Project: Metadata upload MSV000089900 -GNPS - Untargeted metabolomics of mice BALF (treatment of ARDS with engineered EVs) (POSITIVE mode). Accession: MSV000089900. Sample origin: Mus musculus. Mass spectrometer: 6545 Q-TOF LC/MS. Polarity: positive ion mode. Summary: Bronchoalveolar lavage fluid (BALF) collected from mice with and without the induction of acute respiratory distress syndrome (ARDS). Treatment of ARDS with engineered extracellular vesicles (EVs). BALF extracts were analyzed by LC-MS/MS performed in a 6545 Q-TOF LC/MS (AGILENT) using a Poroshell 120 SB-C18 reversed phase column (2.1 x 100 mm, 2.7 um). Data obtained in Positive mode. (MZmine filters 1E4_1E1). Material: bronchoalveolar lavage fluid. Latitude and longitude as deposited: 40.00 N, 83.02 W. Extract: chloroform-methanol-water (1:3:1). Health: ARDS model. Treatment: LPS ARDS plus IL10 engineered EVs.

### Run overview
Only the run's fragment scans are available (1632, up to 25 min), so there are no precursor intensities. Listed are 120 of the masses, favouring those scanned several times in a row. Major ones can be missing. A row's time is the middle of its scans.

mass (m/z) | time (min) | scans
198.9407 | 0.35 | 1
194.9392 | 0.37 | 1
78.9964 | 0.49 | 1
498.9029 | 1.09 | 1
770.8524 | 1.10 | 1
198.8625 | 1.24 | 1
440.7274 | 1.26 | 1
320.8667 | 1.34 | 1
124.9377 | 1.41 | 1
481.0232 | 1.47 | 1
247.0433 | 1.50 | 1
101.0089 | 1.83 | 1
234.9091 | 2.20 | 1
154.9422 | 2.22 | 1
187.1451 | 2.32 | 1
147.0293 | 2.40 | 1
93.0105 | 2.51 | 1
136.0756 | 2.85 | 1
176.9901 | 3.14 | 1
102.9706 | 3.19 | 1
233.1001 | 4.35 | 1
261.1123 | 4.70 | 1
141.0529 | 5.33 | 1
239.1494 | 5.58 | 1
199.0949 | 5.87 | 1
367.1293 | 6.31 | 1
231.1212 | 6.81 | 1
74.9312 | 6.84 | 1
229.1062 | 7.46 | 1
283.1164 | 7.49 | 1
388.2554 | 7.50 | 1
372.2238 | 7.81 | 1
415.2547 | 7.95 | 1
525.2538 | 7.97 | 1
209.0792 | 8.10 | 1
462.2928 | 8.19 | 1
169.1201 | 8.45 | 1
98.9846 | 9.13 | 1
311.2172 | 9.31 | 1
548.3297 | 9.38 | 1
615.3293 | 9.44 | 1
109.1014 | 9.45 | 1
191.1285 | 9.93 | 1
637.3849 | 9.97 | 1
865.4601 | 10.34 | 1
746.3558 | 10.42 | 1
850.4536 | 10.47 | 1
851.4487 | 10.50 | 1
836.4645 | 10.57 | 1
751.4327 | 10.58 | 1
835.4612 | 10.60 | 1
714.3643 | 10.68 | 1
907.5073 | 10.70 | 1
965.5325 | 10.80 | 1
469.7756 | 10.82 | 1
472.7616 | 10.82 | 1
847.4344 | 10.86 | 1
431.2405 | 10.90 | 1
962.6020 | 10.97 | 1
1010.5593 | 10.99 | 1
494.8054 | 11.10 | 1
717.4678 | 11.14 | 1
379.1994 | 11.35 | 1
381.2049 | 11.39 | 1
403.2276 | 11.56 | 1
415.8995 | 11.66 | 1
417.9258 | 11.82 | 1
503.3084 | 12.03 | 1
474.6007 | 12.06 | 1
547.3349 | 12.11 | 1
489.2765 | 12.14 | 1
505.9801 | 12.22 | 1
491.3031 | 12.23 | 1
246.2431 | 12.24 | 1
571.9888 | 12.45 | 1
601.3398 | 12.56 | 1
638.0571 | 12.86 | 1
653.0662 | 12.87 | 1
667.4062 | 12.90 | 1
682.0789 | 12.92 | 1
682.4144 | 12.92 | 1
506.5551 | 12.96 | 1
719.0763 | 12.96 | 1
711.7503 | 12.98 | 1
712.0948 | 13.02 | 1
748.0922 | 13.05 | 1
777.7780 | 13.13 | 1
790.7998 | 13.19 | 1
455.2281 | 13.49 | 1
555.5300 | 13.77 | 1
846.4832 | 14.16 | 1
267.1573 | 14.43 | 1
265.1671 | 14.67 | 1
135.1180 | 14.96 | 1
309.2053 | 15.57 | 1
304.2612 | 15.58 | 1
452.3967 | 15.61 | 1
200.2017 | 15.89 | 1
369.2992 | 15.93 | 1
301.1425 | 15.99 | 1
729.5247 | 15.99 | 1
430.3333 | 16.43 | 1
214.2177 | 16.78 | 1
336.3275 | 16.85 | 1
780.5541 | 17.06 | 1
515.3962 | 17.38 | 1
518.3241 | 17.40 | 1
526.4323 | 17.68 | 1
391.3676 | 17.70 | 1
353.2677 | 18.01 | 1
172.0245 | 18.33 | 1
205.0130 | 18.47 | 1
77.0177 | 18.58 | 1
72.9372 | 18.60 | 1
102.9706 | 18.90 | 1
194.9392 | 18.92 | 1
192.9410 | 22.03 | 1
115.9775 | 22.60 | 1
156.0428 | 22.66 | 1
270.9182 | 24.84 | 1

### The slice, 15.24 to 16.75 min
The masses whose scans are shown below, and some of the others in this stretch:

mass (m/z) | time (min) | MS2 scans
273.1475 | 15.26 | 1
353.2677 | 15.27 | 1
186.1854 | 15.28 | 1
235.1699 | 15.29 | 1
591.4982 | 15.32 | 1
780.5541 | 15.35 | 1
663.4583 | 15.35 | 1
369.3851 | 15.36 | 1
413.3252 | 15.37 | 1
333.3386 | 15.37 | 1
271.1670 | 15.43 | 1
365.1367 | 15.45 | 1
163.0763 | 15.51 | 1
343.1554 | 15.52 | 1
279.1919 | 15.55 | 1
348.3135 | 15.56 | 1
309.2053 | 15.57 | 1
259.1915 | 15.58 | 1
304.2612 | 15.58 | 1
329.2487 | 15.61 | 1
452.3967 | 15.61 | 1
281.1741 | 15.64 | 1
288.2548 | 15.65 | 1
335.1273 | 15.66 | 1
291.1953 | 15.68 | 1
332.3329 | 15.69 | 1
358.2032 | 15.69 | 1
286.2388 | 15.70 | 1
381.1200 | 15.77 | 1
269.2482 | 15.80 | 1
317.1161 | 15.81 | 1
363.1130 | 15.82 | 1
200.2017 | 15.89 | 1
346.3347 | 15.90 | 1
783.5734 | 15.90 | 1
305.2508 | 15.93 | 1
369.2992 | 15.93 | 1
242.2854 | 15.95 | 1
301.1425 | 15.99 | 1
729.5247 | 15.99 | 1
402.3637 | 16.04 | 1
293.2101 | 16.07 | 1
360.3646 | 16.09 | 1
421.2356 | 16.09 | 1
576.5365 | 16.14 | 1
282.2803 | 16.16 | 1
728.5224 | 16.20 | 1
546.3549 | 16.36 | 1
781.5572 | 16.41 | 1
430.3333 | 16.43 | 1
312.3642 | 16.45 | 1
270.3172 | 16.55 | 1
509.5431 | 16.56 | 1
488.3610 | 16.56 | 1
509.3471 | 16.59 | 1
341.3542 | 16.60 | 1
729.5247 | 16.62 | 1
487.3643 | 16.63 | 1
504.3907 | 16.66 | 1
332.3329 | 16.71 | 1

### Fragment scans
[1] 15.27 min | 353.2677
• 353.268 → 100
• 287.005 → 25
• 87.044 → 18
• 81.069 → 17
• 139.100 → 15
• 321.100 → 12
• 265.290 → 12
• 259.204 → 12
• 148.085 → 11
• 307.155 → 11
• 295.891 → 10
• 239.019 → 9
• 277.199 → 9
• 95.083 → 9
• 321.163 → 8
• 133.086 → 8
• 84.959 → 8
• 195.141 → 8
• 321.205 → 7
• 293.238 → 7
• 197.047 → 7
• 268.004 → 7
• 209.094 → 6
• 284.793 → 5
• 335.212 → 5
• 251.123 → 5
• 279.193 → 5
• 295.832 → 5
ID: Ion formula C19H38NaO4+; adduct and structure open. This ion alone may not settle the call.

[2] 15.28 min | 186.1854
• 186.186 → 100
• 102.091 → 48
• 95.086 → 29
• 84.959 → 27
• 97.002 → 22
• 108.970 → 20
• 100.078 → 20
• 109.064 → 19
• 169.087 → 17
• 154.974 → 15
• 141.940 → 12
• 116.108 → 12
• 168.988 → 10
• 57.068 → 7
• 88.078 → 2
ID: Ion C11H24NO+, likely [M+H]+ of C11H23NO; structure open.

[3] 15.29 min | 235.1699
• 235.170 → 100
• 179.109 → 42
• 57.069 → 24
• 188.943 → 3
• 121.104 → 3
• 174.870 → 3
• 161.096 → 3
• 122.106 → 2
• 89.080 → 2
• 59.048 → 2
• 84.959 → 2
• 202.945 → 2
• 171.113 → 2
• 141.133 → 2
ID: Ion formula C15H23O2+; adduct and structure open. A better scan would help confirm this.

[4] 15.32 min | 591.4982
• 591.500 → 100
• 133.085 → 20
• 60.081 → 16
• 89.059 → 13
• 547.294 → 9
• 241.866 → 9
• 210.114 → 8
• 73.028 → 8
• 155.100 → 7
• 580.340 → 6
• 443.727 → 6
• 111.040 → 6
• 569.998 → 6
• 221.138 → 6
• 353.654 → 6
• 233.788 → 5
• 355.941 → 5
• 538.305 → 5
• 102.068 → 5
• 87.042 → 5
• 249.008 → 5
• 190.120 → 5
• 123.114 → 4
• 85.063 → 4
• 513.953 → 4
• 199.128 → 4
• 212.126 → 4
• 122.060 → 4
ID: No annotation.

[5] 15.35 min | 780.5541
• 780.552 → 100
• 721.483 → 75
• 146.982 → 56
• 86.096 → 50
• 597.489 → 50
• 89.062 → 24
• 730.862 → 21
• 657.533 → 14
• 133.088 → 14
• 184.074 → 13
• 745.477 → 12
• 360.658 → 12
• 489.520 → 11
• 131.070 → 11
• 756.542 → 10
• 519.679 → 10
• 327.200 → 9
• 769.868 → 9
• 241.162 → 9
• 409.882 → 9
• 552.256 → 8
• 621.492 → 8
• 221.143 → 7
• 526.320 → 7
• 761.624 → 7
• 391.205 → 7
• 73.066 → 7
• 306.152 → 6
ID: Probably PC 34:2, C42H80NO8P, as [M+Na]+.
Peaks:
780.552 C42H80NNaO8P+ (precursor)
721.483 C39H71NaO8P+ (loss of C3H9N)
146.982 C2H5NaO4P+
131.070 C6H11O3+
86.096 C5H12N+
73.066 C4H9O+

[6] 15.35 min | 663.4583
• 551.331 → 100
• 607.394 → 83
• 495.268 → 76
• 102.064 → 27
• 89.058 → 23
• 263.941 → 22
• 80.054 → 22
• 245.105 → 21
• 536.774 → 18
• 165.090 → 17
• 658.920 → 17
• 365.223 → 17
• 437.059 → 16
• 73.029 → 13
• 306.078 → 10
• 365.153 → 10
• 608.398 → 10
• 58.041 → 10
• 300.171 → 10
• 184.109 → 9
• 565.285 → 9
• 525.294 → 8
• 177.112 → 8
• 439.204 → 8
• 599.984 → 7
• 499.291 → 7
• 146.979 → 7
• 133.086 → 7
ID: Ion C42H64O4P+, likely [M+H]+ of C42H63O4P; structure open. Class: Organic phosphoric acids and derivatives.
Chance of each structure for C42H63O4P [M+H]+:
0.42 Tris(2,4-di-tert-butylphenyl)phosphate, CC(C)(C)c1ccc(OP(=O)(Oc2ccc(C(C)(C)C)cc2C(C)(C)C)Oc2ccc(C(C)(C)C)cc2C(C)(C)C)c(C(C)(C)C)c1
0.04 tris(2,5-ditert-butylphenyl) phosphate, CC(C)(C)c1ccc(C(C)(C)C)c(OP(=O)(Oc2cc(C(C)(C)C)ccc2C(C)(C)C)Oc2cc(C(C)(C)C)ccc2C(C)(C)C)c1
0.54 other
Peaks:
607.394 C38H56O4P+ (loss of C4H8)
551.331 C34H48O4P+
495.268 C30H40O4P+
439.204 C26H32O4P+
365.223 C21H34O3P+

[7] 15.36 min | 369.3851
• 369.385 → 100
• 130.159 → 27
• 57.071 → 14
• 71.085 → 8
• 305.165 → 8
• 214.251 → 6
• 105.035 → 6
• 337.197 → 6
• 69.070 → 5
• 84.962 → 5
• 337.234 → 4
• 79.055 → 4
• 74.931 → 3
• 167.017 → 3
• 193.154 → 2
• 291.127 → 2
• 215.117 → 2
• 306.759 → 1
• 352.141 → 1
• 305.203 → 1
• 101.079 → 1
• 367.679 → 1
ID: Ion formula probably C23H49N2O+.
Peaks:
369.385 C23H49N2O+ (precursor)
130.159 C8H20N+
79.055 C6H7+
71.085 C5H11+
69.070 C5H9+
57.071 C4H9+

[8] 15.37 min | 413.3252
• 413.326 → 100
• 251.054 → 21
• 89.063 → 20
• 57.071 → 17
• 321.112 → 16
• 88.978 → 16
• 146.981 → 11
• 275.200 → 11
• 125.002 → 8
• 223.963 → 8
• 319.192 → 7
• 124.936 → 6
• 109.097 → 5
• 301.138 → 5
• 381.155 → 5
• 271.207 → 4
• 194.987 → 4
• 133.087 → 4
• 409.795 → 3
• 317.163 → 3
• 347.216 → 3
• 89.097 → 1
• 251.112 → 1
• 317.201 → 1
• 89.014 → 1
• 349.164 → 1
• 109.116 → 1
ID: Ion formula probably C22H46NaO5+. This ion alone may not settle the call.

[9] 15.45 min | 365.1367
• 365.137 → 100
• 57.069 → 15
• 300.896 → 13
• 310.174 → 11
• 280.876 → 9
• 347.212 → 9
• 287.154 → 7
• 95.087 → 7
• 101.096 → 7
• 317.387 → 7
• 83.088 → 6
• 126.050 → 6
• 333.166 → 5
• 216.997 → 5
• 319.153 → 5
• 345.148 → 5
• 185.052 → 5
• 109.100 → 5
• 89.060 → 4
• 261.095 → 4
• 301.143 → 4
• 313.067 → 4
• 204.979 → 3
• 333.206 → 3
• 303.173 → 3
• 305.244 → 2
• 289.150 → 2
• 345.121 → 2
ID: Ion formula C20H22NaO5+; adduct and structure open. This ion alone may not settle the call.

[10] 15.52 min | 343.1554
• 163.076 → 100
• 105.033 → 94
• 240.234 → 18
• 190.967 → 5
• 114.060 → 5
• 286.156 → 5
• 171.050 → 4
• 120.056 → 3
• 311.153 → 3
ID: [M+H]+ of C20H22O5; best candidate, uncertain: Di(propylene glycol) dibenzoate, CC(COCC(C)OC(=O)c1ccccc1)OC(=O)c1ccccc1. Class: Benzene and substituted derivatives.
Chance of each structure for C20H22O5 [M+H]+:
0.58 Di(propylene glycol) dibenzoate, CC(COCC(C)OC(=O)c1ccccc1)OC(=O)c1ccccc1
0.11 2-(2-benzoyloxypropoxy)propyl benzoate, CC(COC(=O)c1ccccc1)OCC(C)OC(=O)c1ccccc1
0.10 3-(3-benzoyloxypropoxy)propyl benzoate, O=C(OCCCOCCCOC(=O)c1ccccc1)c1ccccc1
0.09 2-(1-benzoyloxypropan-2-yloxy)propyl benzoate, CC(COC(=O)c1ccccc1)OC(C)COC(=O)c1ccccc1
0.12 other
Peaks:
163.076 C10H11O2+
105.033 C7H5O+

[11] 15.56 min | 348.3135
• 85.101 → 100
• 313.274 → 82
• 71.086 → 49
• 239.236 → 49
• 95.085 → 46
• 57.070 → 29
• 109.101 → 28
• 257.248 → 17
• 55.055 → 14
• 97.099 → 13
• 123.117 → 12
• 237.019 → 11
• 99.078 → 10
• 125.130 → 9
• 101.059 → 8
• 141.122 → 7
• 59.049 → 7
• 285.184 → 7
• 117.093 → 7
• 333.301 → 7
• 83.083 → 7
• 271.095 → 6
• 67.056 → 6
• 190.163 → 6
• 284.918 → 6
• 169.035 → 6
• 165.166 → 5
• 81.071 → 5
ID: C19H38O4, [M+NH4]+: MG 16:0 or an isomer (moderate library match). The spectrum gives chain length, not branching or attachment site. Compound class: monoacylglycerol.
Peaks:
313.274 C19H37O3+ (loss of H2O + NH3)
257.248 C16H33O2+ (loss of C3H9NO2)
239.236 C16H31O+
165.166 C12H21+
123.117 C9H15+
109.101 C8H13+
101.059 C5H9O2+
95.085 C7H11+
85.101 C6H13+
81.071 C6H9+
71.086 C5H11+

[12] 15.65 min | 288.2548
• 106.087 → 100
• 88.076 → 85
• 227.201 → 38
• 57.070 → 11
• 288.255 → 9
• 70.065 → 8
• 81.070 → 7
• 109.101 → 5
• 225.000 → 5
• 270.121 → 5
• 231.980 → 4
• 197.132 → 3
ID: [M+H]+ of Lauryl diethanolamide (C16H33NO3); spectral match. CCCCCCCCCCCC(=O)N(CCO)CCO The spectrum does not place double bonds or branches. Compound class: Lipids and lipid-like molecules / Fatty Acyls.
Peaks:
288.255 C16H34NO3+ (precursor)
227.201 C14H27O2+ (loss of C2H7NO)
109.101 C8H13+
106.087 C4H12NO2+
88.076 C4H10NO+
81.070 C6H9+
70.065 C4H8N+
57.070 C4H9+

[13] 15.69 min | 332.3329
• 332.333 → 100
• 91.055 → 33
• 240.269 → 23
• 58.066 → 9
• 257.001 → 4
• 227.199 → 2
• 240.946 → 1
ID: Benzyl-dimethyl-tetradecylammonium, CCCCCCCCCCCCCC[N+](C)(C)Cc1ccccc1 or a close isomer (C23H42N, [M]+). Class: Benzene and substituted derivatives.
Peaks:
332.333 C23H42N+ (precursor)
240.269 C16H34N+ (loss of C7H8)
91.055 C7H7+
58.066 C3H8N+

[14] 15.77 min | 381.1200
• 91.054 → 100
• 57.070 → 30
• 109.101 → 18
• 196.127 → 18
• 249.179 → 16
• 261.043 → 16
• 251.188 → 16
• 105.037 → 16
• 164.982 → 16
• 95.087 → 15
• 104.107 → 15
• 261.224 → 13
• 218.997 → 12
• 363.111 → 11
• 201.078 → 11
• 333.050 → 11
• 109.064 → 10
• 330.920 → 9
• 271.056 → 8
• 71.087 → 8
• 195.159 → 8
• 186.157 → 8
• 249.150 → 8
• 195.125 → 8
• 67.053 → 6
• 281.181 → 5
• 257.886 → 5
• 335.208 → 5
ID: Formula candidates: C12H22N4O8P+, score 0.08. Losses from the precursor: H2O to 363.111.

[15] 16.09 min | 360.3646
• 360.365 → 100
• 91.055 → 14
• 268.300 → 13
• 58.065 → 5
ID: Cetalkonium, CCCCCCCCCCCCCCCC[N+](C)(C)Cc1ccccc1 or a close isomer (C25H46N, [M]+). Class: Benzene and substituted derivatives.
Peaks:
360.365 C25H46N+ (precursor)
268.300 C18H38N+ (loss of C7H8)
91.055 C7H7+
58.065 C3H8N+

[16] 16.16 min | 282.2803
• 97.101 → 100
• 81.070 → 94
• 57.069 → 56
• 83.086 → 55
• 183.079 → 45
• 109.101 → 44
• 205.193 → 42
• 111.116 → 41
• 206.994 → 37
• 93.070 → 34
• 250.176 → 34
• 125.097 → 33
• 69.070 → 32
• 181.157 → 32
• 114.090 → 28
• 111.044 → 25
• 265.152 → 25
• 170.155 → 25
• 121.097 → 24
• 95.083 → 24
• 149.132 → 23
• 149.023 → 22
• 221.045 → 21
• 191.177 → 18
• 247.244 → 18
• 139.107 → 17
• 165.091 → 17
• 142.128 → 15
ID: Ion formula C18H36NO+; adduct and structure open.
Peaks:
247.244 C18H31+ (loss of H2O + NH3)
170.155 C10H20NO+
125.097 C8H13O+
114.090 C6H12NO+
111.116 C8H15+
109.101 C8H13+
97.101 C7H13+
93.070 C7H9+
83.086 C6H11+
81.070 C6H9+
69.070 C5H9+
57.069 C4H9+

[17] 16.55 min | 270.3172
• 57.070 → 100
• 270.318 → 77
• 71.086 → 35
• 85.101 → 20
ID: Ion formula C18H40N+; adduct and structure open. Class: Organonitrogen compounds.
Peaks:
270.318 C18H40N+ (precursor)
85.101 C6H13+
71.086 C5H11+
57.070 C4H9+

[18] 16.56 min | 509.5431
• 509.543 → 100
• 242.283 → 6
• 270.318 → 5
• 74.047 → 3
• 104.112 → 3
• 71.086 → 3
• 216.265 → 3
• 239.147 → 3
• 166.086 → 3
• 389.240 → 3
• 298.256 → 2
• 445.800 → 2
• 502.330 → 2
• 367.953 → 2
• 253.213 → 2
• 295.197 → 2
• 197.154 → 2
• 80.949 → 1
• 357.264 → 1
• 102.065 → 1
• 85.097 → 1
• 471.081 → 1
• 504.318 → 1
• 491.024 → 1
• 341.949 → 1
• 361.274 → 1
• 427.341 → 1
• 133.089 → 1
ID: Unknown.

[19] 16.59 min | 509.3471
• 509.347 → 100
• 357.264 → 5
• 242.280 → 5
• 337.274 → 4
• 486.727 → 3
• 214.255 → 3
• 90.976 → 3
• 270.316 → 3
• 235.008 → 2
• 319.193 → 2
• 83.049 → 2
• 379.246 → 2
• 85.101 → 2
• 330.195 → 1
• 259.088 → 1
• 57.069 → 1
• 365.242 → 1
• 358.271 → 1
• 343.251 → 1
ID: No confident match or formula.

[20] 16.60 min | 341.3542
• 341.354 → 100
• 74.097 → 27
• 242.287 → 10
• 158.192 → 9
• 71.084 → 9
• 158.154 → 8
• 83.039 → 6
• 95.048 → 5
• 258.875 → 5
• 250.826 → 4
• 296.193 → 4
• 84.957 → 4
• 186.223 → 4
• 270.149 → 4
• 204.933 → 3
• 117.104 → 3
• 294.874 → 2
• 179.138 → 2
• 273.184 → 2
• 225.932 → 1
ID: Formula candidates: C21H45N2O+, score 0.46.

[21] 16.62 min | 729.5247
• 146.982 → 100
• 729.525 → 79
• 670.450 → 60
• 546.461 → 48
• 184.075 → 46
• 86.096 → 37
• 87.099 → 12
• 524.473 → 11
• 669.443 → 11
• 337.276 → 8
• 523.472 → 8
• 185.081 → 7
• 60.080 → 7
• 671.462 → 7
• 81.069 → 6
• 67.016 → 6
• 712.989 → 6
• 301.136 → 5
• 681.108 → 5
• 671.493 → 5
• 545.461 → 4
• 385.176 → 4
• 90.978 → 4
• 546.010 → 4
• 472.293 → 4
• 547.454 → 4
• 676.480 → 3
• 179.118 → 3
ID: Ion formula probably C38H76NNaO8P+. The selected precursor is its M+1 isotope peak.

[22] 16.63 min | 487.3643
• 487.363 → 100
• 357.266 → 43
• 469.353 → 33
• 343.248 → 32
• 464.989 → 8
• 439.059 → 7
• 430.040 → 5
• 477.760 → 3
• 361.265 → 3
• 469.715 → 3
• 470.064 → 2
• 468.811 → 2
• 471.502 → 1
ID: Formula candidates: C27H51O7+, score 0.87. If right, neutral C27H50O7, [M+H]+. If C27H51O7+: fragments: 469.353 C27H49O6+, 357.266 C20H37O5+, 343.248 C19H35O5+. Losses from the precursor: H2O to 469.353.

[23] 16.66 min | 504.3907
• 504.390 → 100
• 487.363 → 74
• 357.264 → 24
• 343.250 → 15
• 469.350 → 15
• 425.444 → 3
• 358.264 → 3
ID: Formula candidates: C27H54NO7+, score 0.87. If right, neutral C27H50O7, [M+NH4]+. If C27H54NO7+: fragment formulas: 487.363 C27H51O7+, 469.350 C27H49O6+, 357.264 C20H37O5+, 343.250 C19H35O5+. Losses from the precursor: NH3 to 487.363, H2O + NH3 to 469.350.

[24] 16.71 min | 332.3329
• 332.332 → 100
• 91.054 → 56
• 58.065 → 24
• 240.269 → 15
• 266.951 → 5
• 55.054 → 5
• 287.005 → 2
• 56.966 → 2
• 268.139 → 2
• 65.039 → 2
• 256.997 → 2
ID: Benzyl-dimethyl-tetradecylammonium, CCCCCCCCCCCCCC[N+](C)(C)Cc1ccccc1 or a close isomer (C23H42N, [M]+). Class: Benzene and substituted derivatives.
Peaks:
332.332 C23H42N+ (precursor)
240.269 C16H34N+ (loss of C7H8)
91.054 C7H7+
58.065 C3H8N+
55.054 C4H7+

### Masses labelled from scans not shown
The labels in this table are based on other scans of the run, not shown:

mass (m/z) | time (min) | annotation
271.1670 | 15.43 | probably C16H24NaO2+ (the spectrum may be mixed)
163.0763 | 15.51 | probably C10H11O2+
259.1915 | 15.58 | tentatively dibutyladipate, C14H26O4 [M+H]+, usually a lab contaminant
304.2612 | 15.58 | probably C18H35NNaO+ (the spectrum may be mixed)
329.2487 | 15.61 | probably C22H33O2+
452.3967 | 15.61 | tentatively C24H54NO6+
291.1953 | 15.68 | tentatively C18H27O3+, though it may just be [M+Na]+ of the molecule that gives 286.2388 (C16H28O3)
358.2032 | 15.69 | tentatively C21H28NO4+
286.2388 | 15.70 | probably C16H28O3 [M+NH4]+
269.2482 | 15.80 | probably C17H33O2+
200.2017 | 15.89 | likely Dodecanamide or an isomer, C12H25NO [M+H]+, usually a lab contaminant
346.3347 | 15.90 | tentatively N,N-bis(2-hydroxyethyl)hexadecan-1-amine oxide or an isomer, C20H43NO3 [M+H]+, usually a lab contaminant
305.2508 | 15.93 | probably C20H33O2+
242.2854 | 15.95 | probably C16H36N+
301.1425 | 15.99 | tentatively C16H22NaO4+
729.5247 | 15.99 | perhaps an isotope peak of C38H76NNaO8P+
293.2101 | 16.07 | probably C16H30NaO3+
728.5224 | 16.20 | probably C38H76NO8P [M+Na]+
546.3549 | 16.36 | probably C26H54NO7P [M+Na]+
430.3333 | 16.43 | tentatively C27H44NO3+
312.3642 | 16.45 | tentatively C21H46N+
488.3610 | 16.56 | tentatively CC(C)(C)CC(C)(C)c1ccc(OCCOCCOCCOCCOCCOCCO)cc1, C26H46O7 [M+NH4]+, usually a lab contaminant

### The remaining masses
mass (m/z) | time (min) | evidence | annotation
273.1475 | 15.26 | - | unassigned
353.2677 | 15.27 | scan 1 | probably C19H38NaO4+
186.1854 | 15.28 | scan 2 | probably C11H23NO [M+H]+
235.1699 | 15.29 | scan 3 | probably C15H23O2+
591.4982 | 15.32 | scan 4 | unassigned
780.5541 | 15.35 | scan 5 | likely PC 34:2, C42H80NO8P [M+Na]+
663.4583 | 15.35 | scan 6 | probably C42H63O4P [M+H]+
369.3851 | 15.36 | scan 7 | tentatively C23H49N2O+
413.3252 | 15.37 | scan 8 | tentatively C22H46NaO5+
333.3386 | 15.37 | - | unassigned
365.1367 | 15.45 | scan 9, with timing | probably [M+Na]+ of the molecule that gives 343.1554 (tentatively Di(propylene glycol) dibenzoate), usually a lab contaminant
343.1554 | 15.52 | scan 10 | tentatively Di(propylene glycol) dibenzoate, C20H22O5 [M+H]+, usually a lab contaminant
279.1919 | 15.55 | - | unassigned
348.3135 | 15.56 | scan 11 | tentatively MG 16:0 or an isomer, C19H38O4 [M+NH4]+
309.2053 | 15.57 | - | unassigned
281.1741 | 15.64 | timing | probably [M+Na]+ of the molecule that gives 259.1915 (tentatively dibutyladipate), usually a lab contaminant
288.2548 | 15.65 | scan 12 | putatively Lauryl diethanolamide or an isomer, C16H33NO3 [M+H]+, usually a lab contaminant
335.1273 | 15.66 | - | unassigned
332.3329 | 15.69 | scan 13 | Benzyl-dimethyl-tetradecylammonium or an isomer, C23H42N [M]+, usually a lab contaminant
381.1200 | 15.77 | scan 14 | unassigned
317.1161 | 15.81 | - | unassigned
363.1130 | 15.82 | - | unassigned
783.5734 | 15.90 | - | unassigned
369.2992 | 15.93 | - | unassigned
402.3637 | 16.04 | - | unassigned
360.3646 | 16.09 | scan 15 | Cetalkonium or an isomer, C25H46N [M]+, usually a lab contaminant
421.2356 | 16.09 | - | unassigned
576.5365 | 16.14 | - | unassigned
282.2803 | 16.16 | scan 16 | C18H36NO+
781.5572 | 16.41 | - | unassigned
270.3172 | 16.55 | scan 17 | C18H40N+
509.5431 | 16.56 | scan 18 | unassigned
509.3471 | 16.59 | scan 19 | unassigned
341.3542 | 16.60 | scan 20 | unassigned
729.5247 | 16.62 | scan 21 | perhaps an isotope peak of C38H76NNaO8P+
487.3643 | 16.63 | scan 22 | unassigned
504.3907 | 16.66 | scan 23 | unassigned
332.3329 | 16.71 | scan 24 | Benzyl-dimethyl-tetradecylammonium or an isomer, C23H42N [M]+, usually a lab contaminant

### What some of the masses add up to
- At 15.52 min, 2 masses probably come from one molecule, tentatively Di(propylene glycol) dibenzoate (C20H22O5), usually a lab contaminant: 343.1554 [M+H]+ and 365.1367 [M+Na]+.
- At 15.58 min, 2 masses probably come from one molecule, tentatively dibutyladipate (C14H26O4), usually a lab contaminant: 259.1915 [M+H]+ and 281.1741 [M+Na]+.